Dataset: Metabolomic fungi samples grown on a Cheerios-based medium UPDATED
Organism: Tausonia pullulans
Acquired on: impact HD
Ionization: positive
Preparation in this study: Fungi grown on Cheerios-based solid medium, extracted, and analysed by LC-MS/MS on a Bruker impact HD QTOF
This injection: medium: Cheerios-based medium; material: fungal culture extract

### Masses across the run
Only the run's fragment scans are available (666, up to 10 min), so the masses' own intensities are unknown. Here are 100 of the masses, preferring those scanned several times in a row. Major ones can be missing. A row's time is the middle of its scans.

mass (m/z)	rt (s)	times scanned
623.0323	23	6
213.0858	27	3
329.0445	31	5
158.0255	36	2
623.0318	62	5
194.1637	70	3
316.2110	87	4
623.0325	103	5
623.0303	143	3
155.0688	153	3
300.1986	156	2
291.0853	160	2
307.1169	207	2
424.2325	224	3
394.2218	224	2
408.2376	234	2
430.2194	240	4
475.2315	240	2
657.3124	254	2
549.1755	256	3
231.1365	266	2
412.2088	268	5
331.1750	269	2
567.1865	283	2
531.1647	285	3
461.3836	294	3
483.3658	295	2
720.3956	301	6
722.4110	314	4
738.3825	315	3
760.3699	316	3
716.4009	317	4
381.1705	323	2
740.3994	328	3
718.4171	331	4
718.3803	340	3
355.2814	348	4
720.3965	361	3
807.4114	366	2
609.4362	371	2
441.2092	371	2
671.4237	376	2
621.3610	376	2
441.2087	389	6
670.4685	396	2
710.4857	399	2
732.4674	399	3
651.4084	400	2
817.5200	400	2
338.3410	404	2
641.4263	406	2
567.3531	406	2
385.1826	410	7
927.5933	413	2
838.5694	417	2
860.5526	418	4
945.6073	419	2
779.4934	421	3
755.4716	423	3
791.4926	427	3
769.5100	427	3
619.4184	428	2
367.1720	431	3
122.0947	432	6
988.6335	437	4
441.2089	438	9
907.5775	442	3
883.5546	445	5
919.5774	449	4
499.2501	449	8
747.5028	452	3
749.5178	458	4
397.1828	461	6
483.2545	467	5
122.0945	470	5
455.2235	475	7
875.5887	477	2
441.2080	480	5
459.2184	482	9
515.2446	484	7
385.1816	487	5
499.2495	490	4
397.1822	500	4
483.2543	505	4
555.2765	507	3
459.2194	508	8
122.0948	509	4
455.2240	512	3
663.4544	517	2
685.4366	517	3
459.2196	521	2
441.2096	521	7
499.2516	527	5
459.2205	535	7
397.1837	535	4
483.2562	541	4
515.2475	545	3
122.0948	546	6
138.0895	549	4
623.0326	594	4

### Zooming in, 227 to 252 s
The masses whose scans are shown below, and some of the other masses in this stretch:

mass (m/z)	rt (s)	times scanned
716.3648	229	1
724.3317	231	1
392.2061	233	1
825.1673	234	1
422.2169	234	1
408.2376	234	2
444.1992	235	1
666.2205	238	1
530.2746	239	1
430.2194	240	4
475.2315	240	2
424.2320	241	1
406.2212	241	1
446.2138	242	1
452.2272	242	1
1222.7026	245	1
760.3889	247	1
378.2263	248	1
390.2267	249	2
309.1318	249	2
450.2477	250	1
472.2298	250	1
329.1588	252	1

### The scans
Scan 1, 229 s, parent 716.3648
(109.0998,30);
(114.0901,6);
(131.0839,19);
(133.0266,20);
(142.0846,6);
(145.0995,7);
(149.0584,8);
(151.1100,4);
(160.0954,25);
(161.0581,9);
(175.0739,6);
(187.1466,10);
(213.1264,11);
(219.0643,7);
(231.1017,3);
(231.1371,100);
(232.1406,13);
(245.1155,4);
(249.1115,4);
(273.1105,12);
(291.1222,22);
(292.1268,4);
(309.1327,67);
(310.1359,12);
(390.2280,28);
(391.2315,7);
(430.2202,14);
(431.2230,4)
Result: By mass alone: 160.0954 C7H14NO3+, 145.0995 C11H13+, 131.0839 C10H11+, 109.0998 C8H13+. No confident formula. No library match.

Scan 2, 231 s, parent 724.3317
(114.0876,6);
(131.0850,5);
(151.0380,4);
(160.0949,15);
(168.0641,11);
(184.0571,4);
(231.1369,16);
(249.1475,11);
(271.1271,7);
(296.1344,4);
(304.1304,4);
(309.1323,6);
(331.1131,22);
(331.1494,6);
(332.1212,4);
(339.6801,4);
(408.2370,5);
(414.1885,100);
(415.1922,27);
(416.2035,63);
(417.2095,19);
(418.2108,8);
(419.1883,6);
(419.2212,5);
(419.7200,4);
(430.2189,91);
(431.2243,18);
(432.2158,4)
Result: By mass alone: 168.0641 C8H10NO3+, 131.0850 C10H11+. No confident formula. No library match.

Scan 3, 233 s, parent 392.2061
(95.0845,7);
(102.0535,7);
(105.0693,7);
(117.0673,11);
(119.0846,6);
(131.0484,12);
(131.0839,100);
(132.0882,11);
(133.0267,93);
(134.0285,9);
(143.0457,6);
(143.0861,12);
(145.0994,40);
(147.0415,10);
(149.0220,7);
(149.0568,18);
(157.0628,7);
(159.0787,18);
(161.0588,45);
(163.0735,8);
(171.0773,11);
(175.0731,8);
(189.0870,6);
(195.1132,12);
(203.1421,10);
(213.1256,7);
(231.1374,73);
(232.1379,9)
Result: Composition C21H30NO6+; not identified further. Estimated probability 0.98.
Peak formulas, by exact mass: m/z 213.1256 C15H17O+; m/z 203.1421 C14H19O+; m/z 175.0731 C11H11O2+; m/z 163.0735 C10H11O2+; m/z 161.0588 C10H9O2+; m/z 159.0787 C11H11O+; m/z 157.0628 C11H9O+; m/z 149.0220 C8H5O3+; m/z 145.0994 C11H13+; m/z 133.0267 C8H5O2+; m/z 131.0839 C10H11+; m/z 131.0484 C9H7O+; m/z 119.0846 C9H11+; m/z 105.0693 C8H9+; m/z 102.0535 C4H8NO2+; m/z 95.0845 C7H11+

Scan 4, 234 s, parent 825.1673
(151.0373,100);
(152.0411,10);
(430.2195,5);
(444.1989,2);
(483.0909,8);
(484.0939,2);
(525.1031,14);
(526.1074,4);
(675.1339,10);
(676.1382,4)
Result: Tentative composition C42H33O18+. Estimated probability 0.70.
Ranked candidates for C42H32O18 [M+H]+: Diazaphilonic acid, Cc1cc(O)cc(O)c1C(=O)OC1(C)C(=O)C=C2C=C(C3C4=C(CC(C(=O)O)C3C(=O)O)OC=C3C(=O)C(C)(OC(=O)c5c(C)cc(O)cc5O)C(=O)C=C34)OC=C2C1=O 43%; Cc1cc(O)cc(O)c1C(=O)OC1(C)C(=O)C=C2C=C(C3C4=C(CC(C(=O)O)C3C(=O)O)OC=C3C(=O)C(C)(OC(=O)c5cc(O)cc(O)c5C)C(=O)C=C34)OC=C2C1=O 12%; none of these 45%
Peak formulas, by exact mass: m/z 151.0373 C8H7O3+

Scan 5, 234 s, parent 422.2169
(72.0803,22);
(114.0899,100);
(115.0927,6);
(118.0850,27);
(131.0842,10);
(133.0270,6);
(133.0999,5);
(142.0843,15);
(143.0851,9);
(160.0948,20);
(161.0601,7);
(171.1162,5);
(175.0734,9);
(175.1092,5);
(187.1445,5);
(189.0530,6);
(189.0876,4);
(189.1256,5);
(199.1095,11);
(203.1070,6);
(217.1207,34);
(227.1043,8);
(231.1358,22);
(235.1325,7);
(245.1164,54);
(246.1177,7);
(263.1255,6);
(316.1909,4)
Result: Ion C22H32NO7+, likely [M+H]+ of C22H31NO7; structure open. Estimated probability 0.84.
Peak formulas, by exact mass: m/z 263.1255 C15H19O4+; m/z 231.1358 C15H19O2+; m/z 227.1043 C15H15O2+; m/z 217.1207 C14H17O2+; m/z 199.1095 C14H15O+; m/z 189.1256 C13H17O+; m/z 189.0530 C11H9O3+; m/z 175.1092 C12H15O+; m/z 175.0734 C11H11O2+; m/z 160.0948 C7H14NO3+; m/z 143.0851 C11H11+; m/z 142.0843 C7H12NO2+; m/z 133.0999 C10H13+; m/z 133.0270 C8H5O2+; m/z 131.0842 C10H11+; m/z 118.0850 C5H12NO2+; m/z 114.0899 C6H12NO+; m/z 72.0803 C4H10N+

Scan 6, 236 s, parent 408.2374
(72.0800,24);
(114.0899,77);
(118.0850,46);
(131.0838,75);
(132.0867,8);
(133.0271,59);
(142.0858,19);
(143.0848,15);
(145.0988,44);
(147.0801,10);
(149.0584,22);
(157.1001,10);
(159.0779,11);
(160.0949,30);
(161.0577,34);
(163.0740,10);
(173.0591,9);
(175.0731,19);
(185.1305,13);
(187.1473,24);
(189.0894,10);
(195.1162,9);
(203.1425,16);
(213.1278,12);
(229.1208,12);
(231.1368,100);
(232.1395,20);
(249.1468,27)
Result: Composition C22H34NO6+; not identified further. Estimated probability 1.00. Likely class: Naphthofurans.
Peak formulas, by exact mass: m/z 249.1468 C15H21O3+; m/z 231.1368 C15H19O2+; m/z 229.1208 C15H17O2+; m/z 189.0894 C12H13O2+; m/z 187.1473 C14H19+; m/z 185.1305 C14H17+; m/z 175.0731 C11H11O2+; m/z 163.0740 C10H11O2+; m/z 161.0577 C10H9O2+; m/z 160.0949 C7H14NO3+; m/z 157.1001 C12H13+; m/z 149.0584 C9H9O2+; m/z 143.0848 C11H11+; m/z 142.0858 C7H12NO2+; m/z 133.0271 C8H5O2+; m/z 131.0838 C10H11+; m/z 118.0850 C5H12NO2+; m/z 114.0899 C6H12NO+; m/z 72.0800 C4H10N+

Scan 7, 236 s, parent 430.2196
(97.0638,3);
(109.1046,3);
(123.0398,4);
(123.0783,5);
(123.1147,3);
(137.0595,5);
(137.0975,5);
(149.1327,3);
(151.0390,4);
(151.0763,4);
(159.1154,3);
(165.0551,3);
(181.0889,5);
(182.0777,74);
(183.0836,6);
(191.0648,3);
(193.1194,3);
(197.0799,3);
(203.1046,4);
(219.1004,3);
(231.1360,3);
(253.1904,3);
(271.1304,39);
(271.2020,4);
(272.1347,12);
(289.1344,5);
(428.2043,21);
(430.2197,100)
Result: No confident formula. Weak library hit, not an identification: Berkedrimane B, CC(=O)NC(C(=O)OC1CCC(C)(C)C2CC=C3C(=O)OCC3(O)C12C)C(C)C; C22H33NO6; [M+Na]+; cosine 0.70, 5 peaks.

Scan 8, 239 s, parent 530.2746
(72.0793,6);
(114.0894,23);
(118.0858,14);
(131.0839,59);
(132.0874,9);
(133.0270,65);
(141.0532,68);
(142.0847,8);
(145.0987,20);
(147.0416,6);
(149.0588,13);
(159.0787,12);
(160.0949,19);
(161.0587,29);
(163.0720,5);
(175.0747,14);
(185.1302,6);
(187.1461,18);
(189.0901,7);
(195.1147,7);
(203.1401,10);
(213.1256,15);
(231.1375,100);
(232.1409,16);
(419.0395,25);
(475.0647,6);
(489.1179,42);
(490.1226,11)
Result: By mass alone: 141.0532 C7H9O3+, 131.0839 C10H11+, 118.0858 C5H12NO2+, 72.0793 C4H10N+. No confident formula. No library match.

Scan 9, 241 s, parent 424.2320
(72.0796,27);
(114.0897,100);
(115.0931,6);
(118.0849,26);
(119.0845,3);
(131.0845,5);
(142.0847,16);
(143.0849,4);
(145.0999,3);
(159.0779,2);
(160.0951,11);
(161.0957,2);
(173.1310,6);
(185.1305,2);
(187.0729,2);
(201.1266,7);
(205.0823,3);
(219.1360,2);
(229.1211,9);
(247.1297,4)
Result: Ion C22H34NO7+, likely [M+H]+ of C22H33NO7; structure open. Estimated probability 0.95. Likely class: Naphthofurans.
Peak formulas, by exact mass: m/z 229.1211 C15H17O2+; m/z 173.1310 C13H17+; m/z 160.0951 C7H14NO3+; m/z 142.0847 C7H12NO2+; m/z 131.0845 C10H11+; m/z 118.0849 C5H12NO2+; m/z 114.0897 C6H12NO+; m/z 72.0796 C4H10N+

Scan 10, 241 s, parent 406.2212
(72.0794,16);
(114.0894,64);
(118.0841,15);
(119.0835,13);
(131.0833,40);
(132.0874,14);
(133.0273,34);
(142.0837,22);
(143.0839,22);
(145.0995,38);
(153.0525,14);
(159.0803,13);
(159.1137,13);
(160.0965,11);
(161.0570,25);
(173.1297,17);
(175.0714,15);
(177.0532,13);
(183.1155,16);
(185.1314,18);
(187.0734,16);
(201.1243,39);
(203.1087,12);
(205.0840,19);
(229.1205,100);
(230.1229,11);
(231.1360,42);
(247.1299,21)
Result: Ion C22H32NO6+, likely [M+H]+ of C22H31NO6; structure open. Estimated probability 0.85.
Peak formulas, by exact mass: m/z 247.1299 C15H19O3+; m/z 231.1360 C15H19O2+; m/z 229.1205 C15H17O2+; m/z 205.0840 C12H13O3+; m/z 187.0734 C12H11O2+; m/z 185.1314 C14H17+; m/z 183.1155 C14H15+; m/z 177.0532 C10H9O3+; m/z 153.0525 C8H9O3+; m/z 145.0995 C11H13+; m/z 143.0839 C11H11+; m/z 133.0273 C8H5O2+; m/z 131.0833 C10H11+; m/z 119.0835 C9H11+; m/z 114.0894 C6H12NO+; m/z 72.0794 C4H10N+

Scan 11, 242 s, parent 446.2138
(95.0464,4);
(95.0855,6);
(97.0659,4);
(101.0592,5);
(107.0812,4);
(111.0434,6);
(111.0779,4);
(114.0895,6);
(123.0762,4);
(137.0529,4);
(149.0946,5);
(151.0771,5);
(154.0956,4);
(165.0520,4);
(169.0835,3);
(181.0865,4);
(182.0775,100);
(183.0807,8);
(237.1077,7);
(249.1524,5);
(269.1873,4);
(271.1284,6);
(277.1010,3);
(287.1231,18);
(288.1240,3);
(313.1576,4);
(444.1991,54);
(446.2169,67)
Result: Appears at about the same time as scan 9, and together they fit one molecule, C22H33NO7, as [M+H]+ there and [M+Na]+ here. Going by this scan only: By mass alone: 111.0434 C6H7O2+, 101.0592 C5H9O2+. No confident formula. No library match.

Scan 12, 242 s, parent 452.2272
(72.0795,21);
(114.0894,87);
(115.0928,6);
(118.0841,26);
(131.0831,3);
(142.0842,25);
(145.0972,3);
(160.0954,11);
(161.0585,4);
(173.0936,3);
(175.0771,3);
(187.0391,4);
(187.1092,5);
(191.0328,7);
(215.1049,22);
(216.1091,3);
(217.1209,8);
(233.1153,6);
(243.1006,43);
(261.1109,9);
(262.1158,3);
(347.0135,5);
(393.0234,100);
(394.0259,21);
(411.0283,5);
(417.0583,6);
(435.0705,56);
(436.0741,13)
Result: Tentative composition C23H34NO8+.

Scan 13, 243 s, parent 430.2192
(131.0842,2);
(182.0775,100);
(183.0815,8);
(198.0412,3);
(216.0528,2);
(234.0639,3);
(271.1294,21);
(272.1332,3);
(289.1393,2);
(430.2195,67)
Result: Neutral formula C22H33NO6 ([M+Na]+); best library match Berkedrimane B, SMILES CC(=O)NC(C(=O)OC1CCC(C)(C)C2CC=C3C(=O)OCC3(O)C12C)C(C)C. Class: Organoheterocyclic compounds > Naphthofurans.
Peak formulas, by exact mass: m/z 430.2195 precursor; m/z 271.1294 C17H19O3+; m/z 182.0775 C7H13NNaO3+

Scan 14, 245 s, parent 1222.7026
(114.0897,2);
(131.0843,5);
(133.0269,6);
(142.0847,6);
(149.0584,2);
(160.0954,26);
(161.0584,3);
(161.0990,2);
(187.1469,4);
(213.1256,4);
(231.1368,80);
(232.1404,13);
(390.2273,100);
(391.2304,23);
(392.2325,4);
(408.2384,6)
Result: By mass alone: 160.0954 C7H14NO3+, 131.0843 C10H11+. No confident formula. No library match.

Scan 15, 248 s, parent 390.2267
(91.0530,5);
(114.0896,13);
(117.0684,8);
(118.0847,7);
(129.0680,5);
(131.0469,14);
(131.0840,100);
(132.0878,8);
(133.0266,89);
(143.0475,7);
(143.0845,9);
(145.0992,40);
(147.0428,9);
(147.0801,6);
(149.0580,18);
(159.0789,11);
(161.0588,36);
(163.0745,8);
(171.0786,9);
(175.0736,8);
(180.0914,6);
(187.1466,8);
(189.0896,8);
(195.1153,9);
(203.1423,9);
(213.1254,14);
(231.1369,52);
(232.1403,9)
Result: Composition C22H32NO5+; not identified further. Estimated probability 1.00. Likely class: Naphthofurans.
Peak formulas, by exact mass: m/z 231.1369 C15H19O2+; m/z 213.1254 C15H17O+; m/z 195.1153 C15H15+; m/z 189.0896 C12H13O2+; m/z 187.1466 C14H19+; m/z 175.0736 C11H11O2+; m/z 171.0786 C12H11O+; m/z 163.0745 C10H11O2+; m/z 161.0588 C10H9O2+; m/z 159.0789 C11H11O+; m/z 149.0580 C9H9O2+; m/z 147.0428 C9H7O2+; m/z 145.0992 C11H13+; m/z 143.0845 C11H11+; m/z 143.0475 C10H7O+; m/z 133.0266 C8H5O2+; m/z 131.0840 C10H11+; m/z 131.0469 C9H7O+; m/z 129.0680 C10H9+; m/z 118.0847 C5H12NO2+; m/z 117.0684 C9H9+; m/z 114.0896 C6H12NO+; m/z 91.0530 C7H7+

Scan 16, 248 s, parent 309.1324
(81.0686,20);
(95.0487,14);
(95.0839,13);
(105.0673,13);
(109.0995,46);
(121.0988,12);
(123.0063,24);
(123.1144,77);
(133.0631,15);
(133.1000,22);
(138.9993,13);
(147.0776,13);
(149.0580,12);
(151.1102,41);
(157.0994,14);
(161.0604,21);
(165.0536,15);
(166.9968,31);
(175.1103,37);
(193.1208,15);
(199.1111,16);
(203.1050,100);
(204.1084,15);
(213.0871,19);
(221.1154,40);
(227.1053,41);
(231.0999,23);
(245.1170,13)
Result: Ion C16H21O6+, likely [M+H]+ of C16H20O6; structure open. Estimated probability 0.92.
Ranked candidates for C16H20O6 [M+H]+: nodulisporacid A, CCC(C)CC1(C)C=CC(=C2C(=O)OC(CC(=O)O)C2=O)O1 18%; none of these 82%
Peak formulas, by exact mass: m/z 231.0999 C14H15O3+; m/z 227.1053 C15H15O2+; m/z 221.1154 C13H17O3+; m/z 203.1050 C13H15O2+; m/z 193.1208 C12H17O2+; m/z 175.1103 C12H15O+; m/z 165.0536 C9H9O3+; m/z 157.0994 C12H13+; m/z 151.1102 C10H15O+; m/z 149.0580 C9H9O2+; m/z 133.1000 C10H13+; m/z 133.0631 C9H9O+; m/z 109.0995 C8H13+; m/z 95.0839 C7H11+; m/z 95.0487 C6H7O+; m/z 81.0686 C6H9+

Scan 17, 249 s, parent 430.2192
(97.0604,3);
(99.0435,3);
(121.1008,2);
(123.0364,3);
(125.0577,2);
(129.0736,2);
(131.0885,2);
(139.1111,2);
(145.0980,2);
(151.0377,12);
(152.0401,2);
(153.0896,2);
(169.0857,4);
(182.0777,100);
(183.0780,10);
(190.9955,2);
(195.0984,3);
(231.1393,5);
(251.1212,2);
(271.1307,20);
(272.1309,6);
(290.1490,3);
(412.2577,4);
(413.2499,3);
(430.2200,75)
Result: No confident formula. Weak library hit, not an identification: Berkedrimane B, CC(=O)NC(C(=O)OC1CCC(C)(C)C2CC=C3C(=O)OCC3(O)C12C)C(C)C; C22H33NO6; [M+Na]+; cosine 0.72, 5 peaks.

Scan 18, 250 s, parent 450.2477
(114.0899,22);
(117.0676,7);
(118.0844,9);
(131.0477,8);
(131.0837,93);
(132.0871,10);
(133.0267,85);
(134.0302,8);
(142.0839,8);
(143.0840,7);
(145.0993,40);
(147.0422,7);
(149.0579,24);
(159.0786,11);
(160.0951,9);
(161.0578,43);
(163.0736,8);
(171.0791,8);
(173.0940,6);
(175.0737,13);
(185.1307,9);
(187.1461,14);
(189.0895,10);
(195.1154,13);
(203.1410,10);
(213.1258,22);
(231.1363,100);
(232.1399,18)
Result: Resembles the [M+H]+ spectrum of Berkedrimane B (CC(=O)NC(C(=O)OC1CCC(C)(C)C2CC=C3C(=O)OCC3(O)C12C)C(C)C, m/z 408.2381); the precursor differs by +C2H2O. (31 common, 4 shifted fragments) Formula C24H35NO7, [M+H]+.
Peak formulas, by exact mass: m/z 231.1363 C15H19O2+; m/z 213.1258 C15H17O+; m/z 203.1410 C14H19O+; m/z 195.1154 C15H15+; m/z 189.0895 C12H13O2+; m/z 187.1461 C14H19+; m/z 185.1307 C14H17+; m/z 175.0737 C11H11O2+; m/z 173.0940 C12H13O+; m/z 171.0791 C12H11O+; m/z 163.0736 C10H11O2+; m/z 161.0578 C10H9O2+; m/z 160.0951 C7H14NO3+; m/z 159.0786 C11H11O+; m/z 149.0579 C9H9O2+; m/z 147.0422 C9H7O2+; m/z 145.0993 C11H13+; m/z 143.0840 C11H11+; m/z 133.0267 C8H5O2+; m/z 131.0837 C10H11+; m/z 131.0477 C9H7O+; m/z 118.0844 C5H12NO2+; m/z 114.0899 C6H12NO+

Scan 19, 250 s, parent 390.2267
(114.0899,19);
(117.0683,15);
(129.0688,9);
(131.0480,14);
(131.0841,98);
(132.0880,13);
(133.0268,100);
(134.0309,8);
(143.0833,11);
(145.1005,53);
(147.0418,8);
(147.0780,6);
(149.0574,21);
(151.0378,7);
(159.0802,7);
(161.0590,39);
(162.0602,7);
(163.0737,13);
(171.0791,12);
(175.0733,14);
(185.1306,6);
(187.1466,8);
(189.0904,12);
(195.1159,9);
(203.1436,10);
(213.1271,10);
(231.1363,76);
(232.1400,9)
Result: Composition C22H32NO5+; not identified further. Estimated probability 1.00. Likely class: Naphthofurans.
Peak formulas, by exact mass: m/z 231.1363 C15H19O2+; m/z 195.1159 C15H15+; m/z 187.1466 C14H19+; m/z 185.1306 C14H17+; m/z 175.0733 C11H11O2+; m/z 171.0791 C12H11O+; m/z 163.0737 C10H11O2+; m/z 161.0590 C10H9O2+; m/z 151.0378 C8H7O3+; m/z 149.0574 C9H9O2+; m/z 147.0780 C10H11O+; m/z 147.0418 C9H7O2+; m/z 145.1005 C11H13+; m/z 143.0833 C11H11+; m/z 133.0268 C8H5O2+; m/z 131.0841 C10H11+; m/z 131.0480 C9H7O+; m/z 129.0688 C10H9+; m/z 117.0683 C9H9+; m/z 114.0899 C6H12NO+

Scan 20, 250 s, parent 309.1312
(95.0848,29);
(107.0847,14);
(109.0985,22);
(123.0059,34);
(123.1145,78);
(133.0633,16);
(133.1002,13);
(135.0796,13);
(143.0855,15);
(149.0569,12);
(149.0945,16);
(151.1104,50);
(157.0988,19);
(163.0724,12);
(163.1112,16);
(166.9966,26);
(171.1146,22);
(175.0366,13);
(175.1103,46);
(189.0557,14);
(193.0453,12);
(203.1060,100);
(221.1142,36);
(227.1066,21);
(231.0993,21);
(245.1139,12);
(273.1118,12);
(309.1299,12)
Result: Ion C16H21O6+, likely [M+H]+ of C16H20O6; structure open. Estimated probability 0.92.
Ranked candidates for C16H20O6 [M+H]+: nodulisporacid A, CCC(C)CC1(C)C=CC(=C2C(=O)OC(CC(=O)O)C2=O)O1 18%; none of these 82%
Peak formulas, by exact mass: m/z 309.1299 precursor; m/z 245.1139 C15H17O3+; m/z 231.0993 C14H15O3+; m/z 221.1142 C13H17O3+; m/z 175.1103 C12H15O+; m/z 175.0366 C10H7O3+; m/z 171.1146 C13H15+; m/z 157.0988 C12H13+; m/z 151.1104 C10H15O+; m/z 149.0945 C10H13O+; m/z 135.0796 C9H11O+; m/z 133.1002 C10H13+; m/z 133.0633 C9H9O+; m/z 107.0847 C8H11+; m/z 95.0848 C7H11+

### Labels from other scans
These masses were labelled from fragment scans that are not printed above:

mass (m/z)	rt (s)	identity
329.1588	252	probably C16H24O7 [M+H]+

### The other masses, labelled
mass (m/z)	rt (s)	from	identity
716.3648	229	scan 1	unlabelled
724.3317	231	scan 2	unlabelled
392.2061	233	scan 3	C21H30NO6+
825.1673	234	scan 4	tentatively C42H33O18+
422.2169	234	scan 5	probably C22H31NO7 [M+H]+
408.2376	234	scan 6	C22H34NO6+
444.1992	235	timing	probably [M+Na]+ of the molecule that gives 422.2169 (C22H31NO7)
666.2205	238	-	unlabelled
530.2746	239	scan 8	unlabelled
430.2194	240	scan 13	putatively Berkedrimane B, C22H33NO6 [M+Na]+
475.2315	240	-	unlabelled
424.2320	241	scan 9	probably C22H33NO7 [M+H]+
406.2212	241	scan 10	probably C22H31NO6 [M+H]+
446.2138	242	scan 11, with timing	probably [M+Na]+ of the molecule that gives 424.2320 (C22H33NO7)
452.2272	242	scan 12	tentatively C23H34NO8+
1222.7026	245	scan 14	unlabelled
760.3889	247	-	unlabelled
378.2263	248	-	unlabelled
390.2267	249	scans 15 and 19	C22H32NO5+
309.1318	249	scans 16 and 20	probably C16H20O6 [M+H]+
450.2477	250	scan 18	probably C24H35NO7 [M+H]+
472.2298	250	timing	probably [M+Na]+ of the molecule that gives 450.2477 (C24H35NO7)

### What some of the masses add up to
- At 234 s, 2 masses probably come from one molecule, C22H31NO7: 422.2169 [M+H]+ and 444.1992 [M+Na]+.
- At 241 s, 2 masses probably come from one molecule, C22H33NO7: 424.2320 [M+H]+ and 446.2138 [M+Na]+.
- At 250 s, 2 masses probably come from one molecule, C24H35NO7: 450.2477 [M+H]+ and 472.2298 [M+Na]+.